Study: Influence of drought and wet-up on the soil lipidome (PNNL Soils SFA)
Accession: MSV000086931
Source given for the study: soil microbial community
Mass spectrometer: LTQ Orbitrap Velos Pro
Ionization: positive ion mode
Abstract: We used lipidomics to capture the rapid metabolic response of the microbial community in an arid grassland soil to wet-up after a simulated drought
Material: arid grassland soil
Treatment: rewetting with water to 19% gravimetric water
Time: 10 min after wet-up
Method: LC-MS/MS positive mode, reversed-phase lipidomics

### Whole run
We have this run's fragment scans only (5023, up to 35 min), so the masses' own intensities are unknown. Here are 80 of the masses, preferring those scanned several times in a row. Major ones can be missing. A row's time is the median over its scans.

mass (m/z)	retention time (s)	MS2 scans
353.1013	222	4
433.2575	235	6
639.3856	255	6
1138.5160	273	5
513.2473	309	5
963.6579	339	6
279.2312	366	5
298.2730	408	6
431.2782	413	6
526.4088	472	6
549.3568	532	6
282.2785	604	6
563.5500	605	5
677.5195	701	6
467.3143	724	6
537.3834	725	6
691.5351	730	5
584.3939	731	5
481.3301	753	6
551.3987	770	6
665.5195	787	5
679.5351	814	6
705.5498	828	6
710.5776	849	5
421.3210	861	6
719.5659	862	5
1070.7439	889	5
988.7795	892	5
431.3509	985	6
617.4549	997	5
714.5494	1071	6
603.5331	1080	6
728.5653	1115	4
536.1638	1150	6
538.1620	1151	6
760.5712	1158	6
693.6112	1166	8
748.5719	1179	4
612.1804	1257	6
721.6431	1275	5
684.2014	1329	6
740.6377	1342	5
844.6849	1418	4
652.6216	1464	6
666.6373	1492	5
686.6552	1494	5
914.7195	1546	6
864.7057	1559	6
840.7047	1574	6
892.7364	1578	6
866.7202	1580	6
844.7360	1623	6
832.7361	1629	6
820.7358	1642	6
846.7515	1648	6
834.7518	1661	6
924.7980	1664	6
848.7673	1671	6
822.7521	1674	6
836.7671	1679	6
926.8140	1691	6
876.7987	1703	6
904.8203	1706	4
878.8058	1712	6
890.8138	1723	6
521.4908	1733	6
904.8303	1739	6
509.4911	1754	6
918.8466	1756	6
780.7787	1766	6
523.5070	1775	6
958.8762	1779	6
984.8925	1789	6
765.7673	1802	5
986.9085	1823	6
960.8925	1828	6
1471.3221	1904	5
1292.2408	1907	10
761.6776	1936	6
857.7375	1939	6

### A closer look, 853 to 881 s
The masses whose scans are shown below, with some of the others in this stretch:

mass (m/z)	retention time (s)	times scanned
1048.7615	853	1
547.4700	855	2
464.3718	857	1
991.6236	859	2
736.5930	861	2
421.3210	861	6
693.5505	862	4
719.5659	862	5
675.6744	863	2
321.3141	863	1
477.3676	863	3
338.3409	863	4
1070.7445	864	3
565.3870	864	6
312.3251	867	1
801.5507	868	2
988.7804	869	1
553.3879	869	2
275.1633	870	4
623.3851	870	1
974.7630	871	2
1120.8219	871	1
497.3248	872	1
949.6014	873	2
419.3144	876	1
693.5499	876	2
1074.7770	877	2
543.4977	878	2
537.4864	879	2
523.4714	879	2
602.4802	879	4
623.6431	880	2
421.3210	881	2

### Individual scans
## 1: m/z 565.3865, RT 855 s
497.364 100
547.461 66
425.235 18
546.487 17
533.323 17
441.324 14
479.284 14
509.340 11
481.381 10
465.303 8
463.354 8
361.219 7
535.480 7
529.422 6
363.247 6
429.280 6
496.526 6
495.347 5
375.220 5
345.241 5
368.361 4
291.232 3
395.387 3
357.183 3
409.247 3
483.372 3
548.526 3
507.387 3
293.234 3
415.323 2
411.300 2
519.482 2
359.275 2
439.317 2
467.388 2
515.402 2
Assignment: Composition C36H53O5+; not identified further. This scan alone may not settle the call.

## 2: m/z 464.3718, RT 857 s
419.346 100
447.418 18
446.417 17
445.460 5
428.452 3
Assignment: Ion formula probably C28H50NO4+. Much of the strong signal is not assigned to this ion.

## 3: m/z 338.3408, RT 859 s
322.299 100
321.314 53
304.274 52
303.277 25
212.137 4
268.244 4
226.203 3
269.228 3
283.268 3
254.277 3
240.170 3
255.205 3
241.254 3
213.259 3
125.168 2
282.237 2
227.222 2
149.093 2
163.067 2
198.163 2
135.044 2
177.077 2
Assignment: Ion formula probably C22H44NO+. Much of the strong signal is not assigned to this ion.

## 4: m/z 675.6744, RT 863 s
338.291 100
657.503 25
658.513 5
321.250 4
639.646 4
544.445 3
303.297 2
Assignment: Likely the lipid FA 22:1 amide (C22H43NO, [2M+H]+). Another ion of the same compound would help confirm this. Estimated probability 0.78.

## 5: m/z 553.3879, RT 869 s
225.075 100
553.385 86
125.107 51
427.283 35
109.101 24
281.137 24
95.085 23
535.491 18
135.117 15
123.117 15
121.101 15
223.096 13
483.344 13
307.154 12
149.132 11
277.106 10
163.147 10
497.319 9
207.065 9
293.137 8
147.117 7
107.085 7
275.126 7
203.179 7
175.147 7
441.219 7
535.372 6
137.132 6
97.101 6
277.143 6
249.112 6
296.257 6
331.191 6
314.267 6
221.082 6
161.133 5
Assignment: Likely formula C35H52O5 ([M+H]+, ion C35H53O5+). Estimated probability 0.77.
Assigned peaks: 553.385: precursor; 483.344: C31H47O4+ (C4H6O lost); 427.283: C27H39O4+; 331.191: C20H27O4+; 307.154: C17H23O5+; 293.137: C16H21O5+; 281.137: C15H21O5+; 277.143: C16H21O4+; 277.106: C15H17O5+; 275.126: C16H19O4+; 249.112: C14H17O4+; 225.075: C11H13O5+; 223.096: C12H15O4+; 207.065: C11H11O4+; 203.179: C15H23+; 175.147: C13H19+; 163.147: C12H19+; 161.133: C12H17+; 149.132: C11H17+; 147.117: C11H15+; 137.132: C10H17+; 135.117: C10H15+; 123.117: C9H15+; 121.101: C9H13+; 109.101: C8H13+; 107.085: C8H11+; 97.101: C7H13+; 95.085: C7H11+

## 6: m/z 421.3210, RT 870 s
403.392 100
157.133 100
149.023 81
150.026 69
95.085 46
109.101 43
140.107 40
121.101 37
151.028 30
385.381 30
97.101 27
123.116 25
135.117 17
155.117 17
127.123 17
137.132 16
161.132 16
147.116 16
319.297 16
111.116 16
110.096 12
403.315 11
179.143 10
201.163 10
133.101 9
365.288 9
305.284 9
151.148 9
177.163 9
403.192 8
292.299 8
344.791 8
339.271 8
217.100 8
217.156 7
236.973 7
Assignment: Small ions: 161.132 C12H17+, 157.133 C8H17N2O+, 151.148 C11H19+, 147.116 C11H15+, 140.107 C8H14NO+, 137.132 C10H17+, 135.117 C10H15+, 133.101 C10H13+, 127.123 C7H15N2+, 123.116 C9H15+, 121.101 C9H13+, 111.116 C8H15+, 110.096 C7H12N+, 109.101 C8H13+, 97.101 C7H13+, 95.085 C7H11+. No confident formula. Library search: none.

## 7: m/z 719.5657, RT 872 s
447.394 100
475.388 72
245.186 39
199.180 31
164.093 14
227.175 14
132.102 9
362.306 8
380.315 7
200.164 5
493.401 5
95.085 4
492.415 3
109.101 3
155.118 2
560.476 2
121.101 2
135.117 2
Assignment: Small ions: 164.093 C7H10N5+, 132.102 C6H14NO2+. Ranked ion formulas (unconfirmed): C39H80N2O7P+ 0.19; C41H75N4O6+ 0.14. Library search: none.

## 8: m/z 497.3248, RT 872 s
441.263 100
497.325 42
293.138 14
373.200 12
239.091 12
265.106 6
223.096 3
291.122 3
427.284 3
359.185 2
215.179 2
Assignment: Precursor loses C4H8 to 441.263. Ranked ion formulas (unconfirmed): C31H45O5+ 0.83. Under C31H45O5+: peaks explained: 441.263 C27H37O5+, 373.200 C22H29O5+, 293.138 C16H21O5+, 265.106 C14H17O5+, 239.091 C12H15O5+. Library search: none.

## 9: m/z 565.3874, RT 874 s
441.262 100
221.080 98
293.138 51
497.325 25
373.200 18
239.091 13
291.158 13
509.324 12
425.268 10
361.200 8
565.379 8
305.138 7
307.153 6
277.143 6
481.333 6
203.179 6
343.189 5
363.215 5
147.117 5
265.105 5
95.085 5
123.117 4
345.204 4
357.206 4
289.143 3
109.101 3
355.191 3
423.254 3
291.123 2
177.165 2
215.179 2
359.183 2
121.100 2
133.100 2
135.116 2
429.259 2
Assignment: Likely formula C36H52O5 ([M+H]+, ion C36H53O5+). Estimated probability 0.81.
Assigned peaks: 509.324: C32H45O5+ (C4H8 lost); 497.325: C31H45O5+ (C5H8 lost); 441.262: C27H37O5+; 425.268: C27H37O4+; 373.200: C22H29O5+; 363.215: C21H31O5+; 361.200: C21H29O5+; 343.189: C21H27O4+; 307.153: C17H23O5+; 305.138: C17H21O5+; 293.138: C16H21O5+; 291.158: C17H23O4+; 277.143: C16H21O4+; 265.105: C14H17O5+; 239.091: C12H15O5+; 221.080: C12H13O4+; 203.179: C15H23+; 147.117: C11H15+; 123.117: C9H15+; 95.085: C7H11+
Candidates for C36H52O5 [M+H]+, with the chance of each: CCC(C)C(=O)C12C(=O)C3=C(OC(C)(C)C4OC34)C(CC=C(C)C)(CC(CC=C(C)C)C1(C)CCC=C(C)C)C2=O (in silico): 0.14; other: 0.86

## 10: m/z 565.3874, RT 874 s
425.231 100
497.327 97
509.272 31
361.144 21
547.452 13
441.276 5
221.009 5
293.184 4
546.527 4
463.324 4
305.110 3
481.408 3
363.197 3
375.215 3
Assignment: Likely formula C36H52O5 ([M+H]+, ion C36H53O5+). This scan alone may not settle the call. Estimated probability 0.75.
Assigned peaks: 497.327: C31H45O5+ (C5H8 lost); 425.231: C26H33O5+
Candidates for C36H52O5 [M+H]+, with the chance of each: CCC(C)C(=O)C12C(=O)C3=C(OC(C)(C)C4OC34)C(CC=C(C)C)(CC(CC=C(C)C)C1(C)CCC=C(C)C)C2=O (in silico): 0.10; other: 0.90

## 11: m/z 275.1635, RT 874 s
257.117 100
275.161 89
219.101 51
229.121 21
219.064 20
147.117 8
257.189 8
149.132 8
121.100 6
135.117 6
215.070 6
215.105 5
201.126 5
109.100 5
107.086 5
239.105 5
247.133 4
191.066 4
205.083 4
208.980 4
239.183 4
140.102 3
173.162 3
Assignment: Precursor loses C2H6O to 229.121, C4H8 to 219.101. Small ions: 149.132 C11H17+, 147.117 C11H15+, 135.117 C10H15+, 121.100 C9H13+, 109.100 C8H13+. No confident formula. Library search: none.

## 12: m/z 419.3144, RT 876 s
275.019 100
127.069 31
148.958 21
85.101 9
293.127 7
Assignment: Ion formula probably C26H43O4+. Much of the strong signal is not assigned to this ion.

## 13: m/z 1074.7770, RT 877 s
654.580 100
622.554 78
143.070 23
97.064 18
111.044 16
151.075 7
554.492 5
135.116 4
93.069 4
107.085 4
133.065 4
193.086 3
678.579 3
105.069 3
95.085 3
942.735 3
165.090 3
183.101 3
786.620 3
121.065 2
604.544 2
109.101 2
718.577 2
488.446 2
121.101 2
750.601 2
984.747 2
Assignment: Small ions: 143.070 C7H11O3+, 111.044 C6H7O2+. No confident formula. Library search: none.

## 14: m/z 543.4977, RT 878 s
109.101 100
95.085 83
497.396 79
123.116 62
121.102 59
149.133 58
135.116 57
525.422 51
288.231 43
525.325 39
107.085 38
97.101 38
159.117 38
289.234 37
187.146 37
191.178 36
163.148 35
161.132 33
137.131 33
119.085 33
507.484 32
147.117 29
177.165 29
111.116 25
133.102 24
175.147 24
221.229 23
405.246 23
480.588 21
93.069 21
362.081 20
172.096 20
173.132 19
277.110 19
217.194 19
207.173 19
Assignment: Small ions: 173.132 C13H17+, 163.148 C12H19+, 161.132 C12H17+, 159.117 C12H15+, 135.116 C10H15+, 123.116 C9H15+, 121.102 C9H13+, 119.085 C9H11+, 111.116 C8H15+, 109.101 C8H13+, 107.085 C8H11+, 97.101 C7H13+, 95.085 C7H11+, 93.069 C7H9+. No confident formula. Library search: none.

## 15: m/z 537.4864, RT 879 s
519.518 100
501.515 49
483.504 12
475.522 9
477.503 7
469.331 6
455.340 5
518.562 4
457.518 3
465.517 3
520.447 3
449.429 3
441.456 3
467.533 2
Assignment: Composition C34H65O4+; not identified further. This scan alone may not settle the call. Much of the strong signal is not assigned to this ion.

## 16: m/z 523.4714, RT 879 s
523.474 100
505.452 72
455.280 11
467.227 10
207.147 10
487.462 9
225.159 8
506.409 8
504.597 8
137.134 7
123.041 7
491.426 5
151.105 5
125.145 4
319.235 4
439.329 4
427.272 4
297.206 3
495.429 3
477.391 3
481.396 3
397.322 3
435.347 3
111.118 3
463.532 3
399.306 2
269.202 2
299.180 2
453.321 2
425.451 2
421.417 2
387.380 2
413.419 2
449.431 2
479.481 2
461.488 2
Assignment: Composition C33H63O4+; not identified further. This scan alone may not settle the call.

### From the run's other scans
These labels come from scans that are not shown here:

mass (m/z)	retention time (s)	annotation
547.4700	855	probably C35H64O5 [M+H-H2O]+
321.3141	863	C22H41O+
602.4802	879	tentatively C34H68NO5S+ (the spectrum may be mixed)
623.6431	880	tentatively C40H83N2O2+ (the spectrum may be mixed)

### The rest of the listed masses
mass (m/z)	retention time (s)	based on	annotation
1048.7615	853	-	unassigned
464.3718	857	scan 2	tentatively C28H50NO4+ (the spectrum may be mixed)
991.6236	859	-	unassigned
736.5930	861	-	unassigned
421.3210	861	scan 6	unassigned
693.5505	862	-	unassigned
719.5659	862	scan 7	unassigned
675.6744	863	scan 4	likely FA 22:1 amide, C22H43NO [2M+H]+, usually a lab contaminant
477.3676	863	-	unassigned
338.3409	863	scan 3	tentatively C22H44NO+ (the spectrum may be mixed)
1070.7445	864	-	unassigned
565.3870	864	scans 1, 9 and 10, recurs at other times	probably C36H52O5 [M+H]+ (perhaps background, or a peak's tail)
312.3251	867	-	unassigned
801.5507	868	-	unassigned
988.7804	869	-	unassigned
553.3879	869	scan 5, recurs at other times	probably C35H52O5 [M+H]+ (perhaps background, or a peak's tail)
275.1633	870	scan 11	unassigned
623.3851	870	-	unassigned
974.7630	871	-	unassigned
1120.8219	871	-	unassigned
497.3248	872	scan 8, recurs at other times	unassigned (perhaps background, or a peak's tail)
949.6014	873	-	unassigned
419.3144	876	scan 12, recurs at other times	tentatively C26H43O4+ (the spectrum may be mixed) (perhaps background, or a peak's tail)
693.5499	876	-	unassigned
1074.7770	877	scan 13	unassigned
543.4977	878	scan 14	unassigned
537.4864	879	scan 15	probably C34H65O4+ (the spectrum may be mixed)
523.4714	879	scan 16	probably C33H63O4+
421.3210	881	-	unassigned